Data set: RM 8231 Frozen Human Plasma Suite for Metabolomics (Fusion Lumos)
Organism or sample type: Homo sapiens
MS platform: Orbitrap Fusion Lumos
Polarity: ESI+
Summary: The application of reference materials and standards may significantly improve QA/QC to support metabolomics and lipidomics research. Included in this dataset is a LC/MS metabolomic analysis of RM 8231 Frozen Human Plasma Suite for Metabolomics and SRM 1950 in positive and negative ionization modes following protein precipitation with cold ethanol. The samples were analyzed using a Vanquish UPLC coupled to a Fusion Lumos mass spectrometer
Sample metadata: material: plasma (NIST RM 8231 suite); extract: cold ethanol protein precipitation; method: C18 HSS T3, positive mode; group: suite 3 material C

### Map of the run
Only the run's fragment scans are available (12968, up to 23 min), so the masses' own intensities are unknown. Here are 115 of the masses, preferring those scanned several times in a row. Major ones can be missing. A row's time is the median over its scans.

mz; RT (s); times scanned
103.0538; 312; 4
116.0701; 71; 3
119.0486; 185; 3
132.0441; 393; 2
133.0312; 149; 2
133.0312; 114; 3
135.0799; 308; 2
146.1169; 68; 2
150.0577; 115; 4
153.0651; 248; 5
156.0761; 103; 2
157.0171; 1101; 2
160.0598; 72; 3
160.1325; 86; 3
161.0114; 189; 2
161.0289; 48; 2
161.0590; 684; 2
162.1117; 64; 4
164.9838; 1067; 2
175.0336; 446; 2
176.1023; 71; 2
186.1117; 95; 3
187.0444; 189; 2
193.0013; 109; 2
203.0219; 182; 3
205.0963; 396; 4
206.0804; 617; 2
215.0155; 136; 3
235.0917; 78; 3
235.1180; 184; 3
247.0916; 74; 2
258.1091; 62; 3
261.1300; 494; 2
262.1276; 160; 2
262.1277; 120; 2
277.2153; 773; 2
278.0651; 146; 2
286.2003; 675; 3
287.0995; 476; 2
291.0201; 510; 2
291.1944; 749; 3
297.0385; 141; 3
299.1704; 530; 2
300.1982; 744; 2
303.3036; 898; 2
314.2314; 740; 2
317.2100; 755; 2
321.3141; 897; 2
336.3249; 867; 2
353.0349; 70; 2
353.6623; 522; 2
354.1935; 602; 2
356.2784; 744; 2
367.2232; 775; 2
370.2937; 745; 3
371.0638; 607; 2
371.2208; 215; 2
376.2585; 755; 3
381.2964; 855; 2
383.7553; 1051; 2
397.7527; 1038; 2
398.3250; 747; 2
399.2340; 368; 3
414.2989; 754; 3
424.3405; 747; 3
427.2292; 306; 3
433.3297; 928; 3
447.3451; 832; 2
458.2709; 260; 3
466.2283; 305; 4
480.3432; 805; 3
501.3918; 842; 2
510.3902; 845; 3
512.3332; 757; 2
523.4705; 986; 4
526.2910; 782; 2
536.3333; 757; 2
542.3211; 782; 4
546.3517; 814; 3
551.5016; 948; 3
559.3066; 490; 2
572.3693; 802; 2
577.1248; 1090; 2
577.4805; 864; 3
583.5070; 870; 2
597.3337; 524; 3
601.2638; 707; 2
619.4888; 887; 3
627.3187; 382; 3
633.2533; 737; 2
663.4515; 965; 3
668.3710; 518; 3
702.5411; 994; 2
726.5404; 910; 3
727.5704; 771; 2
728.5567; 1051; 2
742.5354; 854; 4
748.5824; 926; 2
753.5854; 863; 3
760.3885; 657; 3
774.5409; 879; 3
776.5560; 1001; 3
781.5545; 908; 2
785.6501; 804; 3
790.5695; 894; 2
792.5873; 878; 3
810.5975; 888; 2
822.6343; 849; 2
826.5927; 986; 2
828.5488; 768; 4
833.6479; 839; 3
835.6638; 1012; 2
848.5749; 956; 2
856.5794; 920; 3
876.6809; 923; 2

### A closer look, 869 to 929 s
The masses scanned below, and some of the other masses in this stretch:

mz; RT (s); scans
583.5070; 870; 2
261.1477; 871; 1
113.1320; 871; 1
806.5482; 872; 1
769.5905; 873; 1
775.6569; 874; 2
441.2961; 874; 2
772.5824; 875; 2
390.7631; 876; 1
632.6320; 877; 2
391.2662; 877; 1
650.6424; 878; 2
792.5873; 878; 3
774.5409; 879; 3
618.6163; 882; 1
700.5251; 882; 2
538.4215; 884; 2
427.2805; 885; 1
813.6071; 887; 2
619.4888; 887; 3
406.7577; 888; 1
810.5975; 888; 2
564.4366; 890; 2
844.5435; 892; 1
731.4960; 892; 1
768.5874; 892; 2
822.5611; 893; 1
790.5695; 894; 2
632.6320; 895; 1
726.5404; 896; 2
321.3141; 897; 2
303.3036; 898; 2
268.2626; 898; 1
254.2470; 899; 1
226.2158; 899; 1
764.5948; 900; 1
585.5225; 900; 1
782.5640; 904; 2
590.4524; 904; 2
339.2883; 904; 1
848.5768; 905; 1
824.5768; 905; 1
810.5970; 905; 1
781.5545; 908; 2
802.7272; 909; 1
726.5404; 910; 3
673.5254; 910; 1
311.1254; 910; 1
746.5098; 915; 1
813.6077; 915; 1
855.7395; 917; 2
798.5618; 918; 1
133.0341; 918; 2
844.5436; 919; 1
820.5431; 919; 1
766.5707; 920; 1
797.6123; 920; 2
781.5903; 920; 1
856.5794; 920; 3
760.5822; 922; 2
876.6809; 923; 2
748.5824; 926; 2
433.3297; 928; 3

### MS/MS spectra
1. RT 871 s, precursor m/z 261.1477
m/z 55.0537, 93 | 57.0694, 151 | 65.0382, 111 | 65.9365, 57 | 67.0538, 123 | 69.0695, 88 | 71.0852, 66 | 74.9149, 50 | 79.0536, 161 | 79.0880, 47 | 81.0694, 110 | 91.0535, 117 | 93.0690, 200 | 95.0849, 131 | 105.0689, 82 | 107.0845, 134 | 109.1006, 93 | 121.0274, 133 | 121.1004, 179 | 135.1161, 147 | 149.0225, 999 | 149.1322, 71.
Tentatively Dibutyl phthalate, CCCCOC(=O)c1ccccc1C(=O)OCCCC or a related isomer (C16H22O4, [M+H-H2O]+). Confidence 0.53. Likely class: Benzene and substituted derivatives.
Chance of each structure for C16H22O4 [M+H-H2O]+:
  0.34 Dibutyl phthalate, CCCCOC(=O)c1ccccc1C(=O)OCCCC
  0.16 Octyl hydrogen phthalate, CCCCCCCCOC(=O)c1ccccc1C(=O)O
  0.07 MEHP, CCCCC(CC)COC(=O)c1ccccc1C(=O)O
  0.43 none of these
Peaks:
  m/z 149.1322 C11H17+ (loss of C5H4O3)
  m/z 149.0225 C8H5O3+ (loss of C8H16)
  m/z 135.1161 C10H15+ (loss of C6H6O3)
  m/z 121.1004 C9H13+ (loss of C7H8O3)
  m/z 121.0274 C7H5O2+ (loss of C9H16O)
  m/z 109.1006 C8H13+ (loss of C8H8O3)
  m/z 107.0845 C8H11+ (loss of C8H10O3)
  m/z 105.0689 C8H9+ (loss of C8H12O3)
  m/z 95.0849 C7H11+ (loss of C9H10O3)
  m/z 93.0690 C7H9+ (loss of C9H12O3)
  m/z 91.0535 C7H7+ (loss of C9H14O3)
  m/z 81.0694 C6H9+ (loss of C10H12O3)
  m/z 79.0536 C6H7+ (loss of C10H14O3)
  m/z 71.0852 C5H11+ (loss of C11H10O3)
  m/z 69.0695 C5H9+ (loss of C11H12O3)
  m/z 67.0538 C5H7+ (loss of C11H14O3)
  m/z 65.0382 C5H5+ (loss of C11H16O3)
  m/z 57.0694 C4H9+
  m/z 55.0537 C4H7+

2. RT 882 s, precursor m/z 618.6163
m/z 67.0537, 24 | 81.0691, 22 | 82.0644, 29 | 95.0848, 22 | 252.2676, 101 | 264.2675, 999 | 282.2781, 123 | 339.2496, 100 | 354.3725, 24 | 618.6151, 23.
Level 3: Cer 18:1;O2/23:0 | C41H81NO3 | [M+H-H2O]+. Double-bond positions are not determined.
Peaks:
  m/z 618.6151 precursor
  m/z 282.2781 C18H36NO+
  m/z 264.2675 C18H34N+
  m/z 252.2676 C17H34N+

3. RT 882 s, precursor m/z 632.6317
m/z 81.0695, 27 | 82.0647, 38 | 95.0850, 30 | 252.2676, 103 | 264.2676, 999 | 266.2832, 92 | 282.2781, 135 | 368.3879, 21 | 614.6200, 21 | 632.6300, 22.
Lipid: Cer 18:1;O2/24:0 (C42H83NO3, [M+H-H2O]+). Double-bond positions are not determined.
Peaks:
  m/z 632.6300 precursor
  m/z 282.2781 C18H36NO+
  m/z 266.2832 C18H36N+
  m/z 264.2676 C18H34N+
  m/z 252.2676 C17H34N+

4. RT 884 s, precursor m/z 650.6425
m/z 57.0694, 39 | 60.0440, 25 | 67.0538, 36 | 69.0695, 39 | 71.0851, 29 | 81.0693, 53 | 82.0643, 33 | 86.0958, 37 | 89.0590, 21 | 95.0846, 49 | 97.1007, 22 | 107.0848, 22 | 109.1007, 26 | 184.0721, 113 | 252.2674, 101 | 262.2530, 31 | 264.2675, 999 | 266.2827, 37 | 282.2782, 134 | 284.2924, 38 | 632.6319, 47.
Appears at about the same time as scan 3, and the two masses fit one molecule, C42H83NO3, as [M+H-H2O]+ there and [M+H]+ here. Lipid: Cer 18:1;O2/24:0 (C42H83NO3, [M+H]+). Double-bond positions are not determined.
Peaks:
  m/z 264.2675 C18H34N+
  m/z 252.2674 C17H34N+
  m/z 95.0846 C7H11+
  m/z 81.0693 C6H9+

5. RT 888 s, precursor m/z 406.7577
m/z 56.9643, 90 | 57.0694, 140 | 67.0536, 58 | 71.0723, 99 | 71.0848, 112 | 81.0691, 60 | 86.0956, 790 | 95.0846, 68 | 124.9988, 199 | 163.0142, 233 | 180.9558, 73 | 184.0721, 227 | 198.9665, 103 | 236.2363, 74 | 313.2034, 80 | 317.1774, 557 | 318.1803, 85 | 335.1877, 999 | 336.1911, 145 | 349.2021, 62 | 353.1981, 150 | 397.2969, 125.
Small ions: 95.0846 C7H11+, 86.0956 C5H12N+, 81.0691 C6H9+, 71.0848 C5H11+, 67.0536 C5H7+, 57.0694 C4H9+.

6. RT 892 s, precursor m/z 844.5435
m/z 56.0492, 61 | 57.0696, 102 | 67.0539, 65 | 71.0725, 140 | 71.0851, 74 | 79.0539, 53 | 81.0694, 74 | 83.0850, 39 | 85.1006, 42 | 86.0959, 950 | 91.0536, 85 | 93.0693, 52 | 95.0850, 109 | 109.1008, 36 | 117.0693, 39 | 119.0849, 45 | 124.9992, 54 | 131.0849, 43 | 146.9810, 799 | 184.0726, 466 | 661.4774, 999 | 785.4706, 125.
Probably PC 38:6;O, C46H80NO9P, as [M+Na]+. Confidence 0.74.
Peaks:
  m/z 146.9810 C2H5NaO4P+
  m/z 131.0849 C10H11+
  m/z 119.0849 C9H11+
  m/z 95.0850 C7H11+
  m/z 93.0693 C7H9+
  m/z 91.0536 C7H7+
  m/z 86.0959 C5H12N+
  m/z 85.1006 C6H13+
  m/z 81.0694 C6H9+
  m/z 79.0539 C6H7+
  m/z 71.0851 C5H11+
  m/z 67.0539 C5H7+
  m/z 57.0696 C4H9+
  m/z 56.0492 C3H6N+

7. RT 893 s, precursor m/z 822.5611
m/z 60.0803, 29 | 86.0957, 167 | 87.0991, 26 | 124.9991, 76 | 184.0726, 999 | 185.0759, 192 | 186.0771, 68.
Elutes with scan 6, and the two masses fit one molecule, C46H80NO9P, as [M+Na]+ there and [M+H]+ here. That would make the ion C46H81NO9P+.
Peaks:
  m/z 184.0726 C5H15NO4P+
  m/z 124.9991 C2H6O4P+
  m/z 86.0957 C5H12N+

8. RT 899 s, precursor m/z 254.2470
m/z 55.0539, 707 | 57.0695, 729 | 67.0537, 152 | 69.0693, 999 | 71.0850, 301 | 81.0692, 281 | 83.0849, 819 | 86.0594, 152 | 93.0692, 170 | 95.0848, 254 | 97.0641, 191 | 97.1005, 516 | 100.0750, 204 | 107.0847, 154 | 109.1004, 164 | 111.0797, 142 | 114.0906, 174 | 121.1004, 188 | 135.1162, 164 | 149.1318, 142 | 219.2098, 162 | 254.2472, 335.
Ion formula C16H32NO+; adduct and structure open. Confidence 1.00.
Peaks:
  m/z 254.2472 precursor
  m/z 219.2098 C16H27+ (loss of H2O + NH3)
  m/z 135.1162 C10H15+
  m/z 121.1004 C9H13+
  m/z 114.0906 C6H12NO+ (loss of C10H20)
  m/z 111.0797 C7H11O+ (loss of C9H21N)
  m/z 109.1004 C8H13+ (loss of C8H19NO)
  m/z 107.0847 C8H11+
  m/z 100.0750 C5H10NO+ (loss of C11H22)
  m/z 97.1005 C7H13+ (loss of C9H19NO)
  m/z 97.0641 C6H9O+ (loss of C10H23N)
  m/z 95.0848 C7H11+ (loss of C9H21NO)
  m/z 93.0692 C7H9+
  m/z 86.0594 C4H8NO+ (loss of C12H24)
  m/z 83.0849 C6H11+ (loss of C10H21NO)
  m/z 81.0692 C6H9+ (loss of C10H23NO)
  m/z 71.0850 C5H11+ (loss of C11H21NO)
  m/z 69.0693 C5H9+ (loss of C11H23NO)
  m/z 67.0537 C5H7+ (loss of C11H25NO)
  m/z 57.0695 C4H9+ (loss of C12H23NO)
  m/z 55.0539 C4H7+ (loss of C12H25NO)

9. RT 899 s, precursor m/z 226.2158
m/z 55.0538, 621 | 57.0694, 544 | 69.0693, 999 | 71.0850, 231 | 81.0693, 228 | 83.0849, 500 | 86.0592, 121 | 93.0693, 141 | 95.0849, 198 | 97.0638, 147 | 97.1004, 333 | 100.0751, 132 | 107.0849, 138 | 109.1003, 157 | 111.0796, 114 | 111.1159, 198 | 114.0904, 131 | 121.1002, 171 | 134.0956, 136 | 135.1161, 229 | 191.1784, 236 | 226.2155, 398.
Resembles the [M+H]+ spectrum of FA 18:1 amide (m/z 282.2791); the precursor differs by -C4H8. (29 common, 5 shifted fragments) Formula C14H27NO, [M+H]+. Suggests C4H8 fewer (shorter chain). The formula is firmer than the structure.
Peaks:
  m/z 226.2155 precursor
  m/z 191.1784 C14H23+ (loss of H2O + NH3)
  m/z 121.1002 C9H13+
  m/z 114.0904 C6H12NO+ (loss of C8H16)
  m/z 111.1159 C8H15+ (loss of C6H13NO)
  m/z 111.0796 C7H11O+ (loss of C7H17N)
  m/z 109.1003 C8H13+ (loss of C6H15NO)
  m/z 107.0849 C8H11+
  m/z 100.0751 C5H10NO+ (loss of C9H18)
  m/z 97.1004 C7H13+ (loss of C7H15NO)
  m/z 97.0638 C6H9O+ (loss of C8H19N)
  m/z 95.0849 C7H11+ (loss of C7H17NO)
  m/z 93.0693 C7H9+
  m/z 86.0592 C4H8NO+ (loss of C10H20)
  m/z 83.0849 C6H11+ (loss of C8H17NO)
  m/z 81.0693 C6H9+ (loss of C8H19NO)
  m/z 71.0850 C5H11+ (loss of C9H17NO)
  m/z 69.0693 C5H9+ (loss of C9H19NO)
  m/z 57.0694 C4H9+ (loss of C10H19NO)
  m/z 55.0538 C4H7+ (loss of C10H21NO)

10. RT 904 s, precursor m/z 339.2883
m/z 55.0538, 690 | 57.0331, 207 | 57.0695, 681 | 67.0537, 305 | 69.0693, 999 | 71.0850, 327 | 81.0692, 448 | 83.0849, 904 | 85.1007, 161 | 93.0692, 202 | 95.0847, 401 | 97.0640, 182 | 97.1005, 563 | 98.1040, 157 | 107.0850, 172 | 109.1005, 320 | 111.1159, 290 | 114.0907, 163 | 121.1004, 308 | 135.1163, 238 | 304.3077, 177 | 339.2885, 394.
Ion C21H39O3+, likely [M+H-H2O]+ of C21H40O4; structure open. Confidence 0.94. Likely class: Glycerolipids.
Peaks:
  m/z 339.2885 precursor
  m/z 135.1163 C10H15+
  m/z 121.1004 C9H13+
  m/z 111.1159 C8H15+
  m/z 109.1005 C8H13+
  m/z 107.0850 C8H11+
  m/z 97.1005 C7H13+
  m/z 97.0640 C6H9O+
  m/z 95.0847 C7H11+
  m/z 93.0692 C7H9+
  m/z 85.1007 C6H13+
  m/z 83.0849 C6H11+
  m/z 81.0692 C6H9+
  m/z 71.0850 C5H11+
  m/z 69.0693 C5H9+
  m/z 67.0537 C5H7+
  m/z 57.0695 C4H9+
  m/z 57.0331 C3H5O+
  m/z 55.0538 C4H7+

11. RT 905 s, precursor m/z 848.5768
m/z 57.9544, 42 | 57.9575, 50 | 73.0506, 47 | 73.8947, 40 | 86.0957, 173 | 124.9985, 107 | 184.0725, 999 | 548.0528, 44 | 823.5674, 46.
Ion C48H83NO9P+, likely [M+H]+ of C48H82NO9P; structure open. Confidence 0.92. Likely class: Glycerophospholipids.
Peaks:
  m/z 184.0725 C5H15NO4P+
  m/z 124.9985 C2H6O4P+
  m/z 86.0957 C5H12N+

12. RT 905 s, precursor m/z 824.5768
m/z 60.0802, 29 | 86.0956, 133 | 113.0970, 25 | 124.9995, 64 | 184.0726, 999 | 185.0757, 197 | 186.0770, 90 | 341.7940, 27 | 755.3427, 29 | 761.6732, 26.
Lipid PC 38:5;O (C46H82NO9P, [M+H]+); chains and positions are not fixed. Confidence 0.92.
Peaks:
  m/z 184.0726 C5H15NO4P+
  m/z 124.9995 C2H6O4P+
  m/z 86.0956 C5H12N+

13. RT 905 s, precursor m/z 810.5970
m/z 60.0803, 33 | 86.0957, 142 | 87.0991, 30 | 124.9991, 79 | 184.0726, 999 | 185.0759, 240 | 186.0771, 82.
Lipid: PC 38:4 (C46H84NO8P, [M+H]+). Only the total of carbons and double bonds is known.
Peaks:
  m/z 184.0726 C5H15NO4P+
  m/z 124.9991 C2H6O4P+
  m/z 86.0957 C5H12N+

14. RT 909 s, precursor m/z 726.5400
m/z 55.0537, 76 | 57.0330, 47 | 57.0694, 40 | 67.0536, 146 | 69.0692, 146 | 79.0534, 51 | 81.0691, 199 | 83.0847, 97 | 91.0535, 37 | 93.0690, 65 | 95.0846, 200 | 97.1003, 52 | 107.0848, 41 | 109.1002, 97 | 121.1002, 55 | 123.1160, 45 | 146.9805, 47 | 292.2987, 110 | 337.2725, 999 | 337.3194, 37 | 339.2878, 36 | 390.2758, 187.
Ion C41H77NO7P+, likely [M+H]+ of C41H76NO7P; structure open. Confidence 0.96. Likely class: Glycerophospholipids.
Peaks:
  m/z 390.2758 C27H36NO+
  m/z 292.2987 C20H38N+
  m/z 123.1160 C9H15+
  m/z 121.1002 C9H13+
  m/z 109.1002 C8H13+
  m/z 107.0848 C8H11+
  m/z 97.1003 C7H13+
  m/z 95.0846 C7H11+
  m/z 93.0690 C7H9+
  m/z 83.0847 C6H11+
  m/z 81.0691 C6H9+
  m/z 79.0534 C6H7+
  m/z 69.0692 C5H9+
  m/z 67.0536 C5H7+
  m/z 57.0330 C3H5O+
  m/z 55.0537 C4H7+

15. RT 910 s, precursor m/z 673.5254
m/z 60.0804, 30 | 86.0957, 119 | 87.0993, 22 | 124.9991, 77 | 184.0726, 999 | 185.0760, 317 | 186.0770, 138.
Lipid: SM 32:2;O2 (C37H73N2O6P, [M+H]+). Only the total of carbons and double bonds is known.
Peaks:
  m/z 184.0726 C5H15NO4P+
  m/z 124.9991 C2H6O4P+
  m/z 86.0957 C5H12N+

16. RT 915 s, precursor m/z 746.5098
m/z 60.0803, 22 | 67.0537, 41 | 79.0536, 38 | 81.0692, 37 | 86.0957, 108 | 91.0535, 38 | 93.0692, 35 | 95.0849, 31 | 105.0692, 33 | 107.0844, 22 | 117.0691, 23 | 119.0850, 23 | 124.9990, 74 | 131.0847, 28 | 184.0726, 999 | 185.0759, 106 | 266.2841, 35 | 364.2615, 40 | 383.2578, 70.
Level 4: C43H73NO7P+.
Peaks:
  m/z 364.2615 C25H34NO+
  m/z 184.0726 C5H15NO4P+
  m/z 124.9990 C2H6O4P+
  m/z 86.0957 C5H12N+
  m/z 67.0537 C5H7+

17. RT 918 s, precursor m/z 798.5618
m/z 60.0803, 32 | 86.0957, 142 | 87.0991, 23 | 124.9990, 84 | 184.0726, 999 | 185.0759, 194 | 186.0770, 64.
Lipid PC 36:4;O (C44H80NO9P, [M+H]+); chains and positions are not fixed. Confidence 0.95.
Peaks:
  m/z 184.0726 C5H15NO4P+
  m/z 124.9990 C2H6O4P+
  m/z 86.0957 C5H12N+

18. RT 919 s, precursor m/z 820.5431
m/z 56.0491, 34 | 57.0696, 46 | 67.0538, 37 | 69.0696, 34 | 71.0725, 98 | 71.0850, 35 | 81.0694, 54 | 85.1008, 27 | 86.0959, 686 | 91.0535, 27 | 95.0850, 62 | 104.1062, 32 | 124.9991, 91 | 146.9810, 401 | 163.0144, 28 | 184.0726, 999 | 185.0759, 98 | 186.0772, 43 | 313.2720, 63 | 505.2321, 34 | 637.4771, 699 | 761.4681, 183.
Comes out with scan 17, and together they fit one molecule, C44H80NO9P, as [M+H]+ there and [M+Na]+ here. That would make the ion C44H80NNaO9P+.
Peaks:
  m/z 761.4681 C41H71NaO9P+ (loss of C3H9N)
  m/z 313.2720 C19H37O3+
  m/z 146.9810 C2H5NaO4P+
  m/z 95.0850 C7H11+
  m/z 86.0959 C5H12N+
  m/z 81.0694 C6H9+
  m/z 57.0696 C4H9+

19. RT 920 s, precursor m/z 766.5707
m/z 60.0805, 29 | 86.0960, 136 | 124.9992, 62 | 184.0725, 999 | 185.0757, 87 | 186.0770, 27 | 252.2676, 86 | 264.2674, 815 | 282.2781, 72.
[M+H]+ of PC O-36:5, C44H80NO7P (rule-based lipid annotation).
Peaks:
  m/z 282.2781 C18H36NO+
  m/z 264.2674 C18H34N+
  m/z 252.2676 C17H34N+
  m/z 184.0725 C5H15NO4P+
  m/z 124.9992 C2H6O4P+
  m/z 86.0960 C5H12N+

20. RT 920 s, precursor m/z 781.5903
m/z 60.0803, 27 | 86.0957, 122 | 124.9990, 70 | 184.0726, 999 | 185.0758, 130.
Tentative composition C45H83NO7P+. What was isolated is the M+1 isotope of that ion. Confidence 0.83.

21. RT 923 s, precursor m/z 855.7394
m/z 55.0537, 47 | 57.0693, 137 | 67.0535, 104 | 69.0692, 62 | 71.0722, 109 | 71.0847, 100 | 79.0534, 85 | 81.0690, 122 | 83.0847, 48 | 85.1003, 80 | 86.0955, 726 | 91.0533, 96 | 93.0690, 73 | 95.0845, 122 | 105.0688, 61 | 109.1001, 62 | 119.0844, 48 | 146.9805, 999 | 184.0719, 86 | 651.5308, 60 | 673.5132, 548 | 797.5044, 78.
Small ions: 109.1001 C8H13+, 105.0688 C8H9+, 95.0845 C7H11+, 93.0690 C7H9+, 91.0533 C7H7+, 86.0955 C5H12N+, 85.1003 C6H13+, 81.0690 C6H9+, 79.0534 C6H7+, 71.0847 C5H11+, 69.0692 C5H9+, 67.0535 C5H7+, 57.0693 C4H9+.

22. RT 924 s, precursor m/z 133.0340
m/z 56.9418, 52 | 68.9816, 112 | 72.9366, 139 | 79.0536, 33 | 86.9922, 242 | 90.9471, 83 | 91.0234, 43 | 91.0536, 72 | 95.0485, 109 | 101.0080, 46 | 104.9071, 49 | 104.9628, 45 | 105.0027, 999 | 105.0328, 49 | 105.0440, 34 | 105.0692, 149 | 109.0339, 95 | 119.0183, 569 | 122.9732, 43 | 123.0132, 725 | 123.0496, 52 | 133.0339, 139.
Reads as magnesium adduct ion (MgC3H9O4+). Confidence 0.97.

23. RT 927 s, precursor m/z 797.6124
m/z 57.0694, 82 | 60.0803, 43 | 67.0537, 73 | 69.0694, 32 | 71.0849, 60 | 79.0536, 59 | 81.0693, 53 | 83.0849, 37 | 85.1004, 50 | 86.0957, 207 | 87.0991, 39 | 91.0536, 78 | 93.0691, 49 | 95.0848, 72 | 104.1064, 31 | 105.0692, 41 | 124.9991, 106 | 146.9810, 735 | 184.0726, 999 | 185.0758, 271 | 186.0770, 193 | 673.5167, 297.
Tentative composition C45H86N2O7P+. Another ion of the same compound would help confirm this.

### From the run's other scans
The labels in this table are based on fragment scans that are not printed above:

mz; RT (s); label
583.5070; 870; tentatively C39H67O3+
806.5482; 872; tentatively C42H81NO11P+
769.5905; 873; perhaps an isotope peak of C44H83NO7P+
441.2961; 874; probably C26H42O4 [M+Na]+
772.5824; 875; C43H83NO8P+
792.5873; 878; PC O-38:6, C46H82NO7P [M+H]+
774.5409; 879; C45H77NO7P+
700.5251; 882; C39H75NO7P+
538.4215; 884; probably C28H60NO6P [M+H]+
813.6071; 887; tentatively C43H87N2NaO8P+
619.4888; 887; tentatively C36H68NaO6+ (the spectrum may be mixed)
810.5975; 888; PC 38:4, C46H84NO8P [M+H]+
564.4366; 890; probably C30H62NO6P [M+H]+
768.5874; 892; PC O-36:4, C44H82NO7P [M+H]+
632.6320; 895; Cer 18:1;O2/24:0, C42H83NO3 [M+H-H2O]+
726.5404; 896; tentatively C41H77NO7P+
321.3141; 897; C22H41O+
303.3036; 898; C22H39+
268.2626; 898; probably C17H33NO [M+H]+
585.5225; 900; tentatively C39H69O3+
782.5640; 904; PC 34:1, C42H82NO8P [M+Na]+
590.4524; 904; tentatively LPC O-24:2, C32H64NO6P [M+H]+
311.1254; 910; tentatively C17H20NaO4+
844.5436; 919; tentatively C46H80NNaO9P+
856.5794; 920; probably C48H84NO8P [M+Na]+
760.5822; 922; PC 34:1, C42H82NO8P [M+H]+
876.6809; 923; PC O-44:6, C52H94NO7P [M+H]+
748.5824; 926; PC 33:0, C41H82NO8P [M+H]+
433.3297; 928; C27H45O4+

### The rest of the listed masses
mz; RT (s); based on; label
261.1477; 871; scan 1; tentatively Dibutyl phthalate or an isomer, C16H22O4 [M+H-H2O]+, usually a lab contaminant
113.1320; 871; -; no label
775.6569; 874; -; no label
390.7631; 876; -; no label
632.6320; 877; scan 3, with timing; probably [M+H-H2O]+ of the molecule that gives 650.6424 (Cer 18:1;O2/24:0)
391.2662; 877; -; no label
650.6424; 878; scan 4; Cer 18:1;O2/24:0, C42H83NO3 [M+H]+
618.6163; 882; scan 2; Cer 18:1;O2/23:0, C41H81NO3 [M+H-H2O]+
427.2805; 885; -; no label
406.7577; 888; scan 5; no label
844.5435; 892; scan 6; likely PC 38:6;O, C46H80NO9P [M+Na]+
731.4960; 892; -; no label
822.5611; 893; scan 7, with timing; probably [M+H]+ of the molecule that gives 844.5435 (likely PC 38:6;O)
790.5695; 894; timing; probably [M+Na]+ of the molecule that gives 768.5874 (PC O-36:4)
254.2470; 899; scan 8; C16H32NO+
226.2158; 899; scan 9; probably C14H27NO [M+H]+
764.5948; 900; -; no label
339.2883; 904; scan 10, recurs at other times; probably C21H40O4 [M+H-H2O]+ (perhaps background, or a peak's tail)
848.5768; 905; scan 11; probably C48H82NO9P [M+H]+
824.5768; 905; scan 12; PC 38:5;O, C46H82NO9P [M+H]+
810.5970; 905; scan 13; PC 38:4, C46H84NO8P [M+H]+
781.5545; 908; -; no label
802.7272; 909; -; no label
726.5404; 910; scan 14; probably C41H76NO7P [M+H]+
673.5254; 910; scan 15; SM 32:2;O2, C37H73N2O6P [M+H]+
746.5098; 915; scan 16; C43H73NO7P+
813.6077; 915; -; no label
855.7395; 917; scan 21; no label
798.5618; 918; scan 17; PC 36:4;O, C44H80NO9P [M+H]+
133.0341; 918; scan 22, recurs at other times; probably a magnesium adduct ion (perhaps background, or a peak's tail)
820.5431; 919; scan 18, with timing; probably [M+Na]+ of the molecule that gives 798.5618 (PC 36:4;O)
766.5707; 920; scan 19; PC O-36:5, C44H80NO7P [M+H]+
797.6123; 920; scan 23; tentatively C45H86N2O7P+
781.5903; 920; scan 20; perhaps an isotope peak of C45H83NO7P+

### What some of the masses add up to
- At 878 s, 2 masses probably come from one molecule, Cer 18:1;O2/24:0 (C42H83NO3): 650.6424 [M+H]+ and 632.6320 [M+H-H2O]+.
- At 892 s, 2 masses probably come from one molecule, likely PC 38:6;O (C46H80NO9P): 844.5435 [M+Na]+ and 822.5611 [M+H]+.
- At 892 s, 2 masses probably come from one molecule, PC O-36:4 (C44H82NO7P): 768.5874 [M+H]+ and 790.5695 [M+Na]+.
- At 918 s, 2 masses probably come from one molecule, PC 36:4;O (C44H80NO9P): 798.5618 [M+H]+ and 820.5431 [M+Na]+.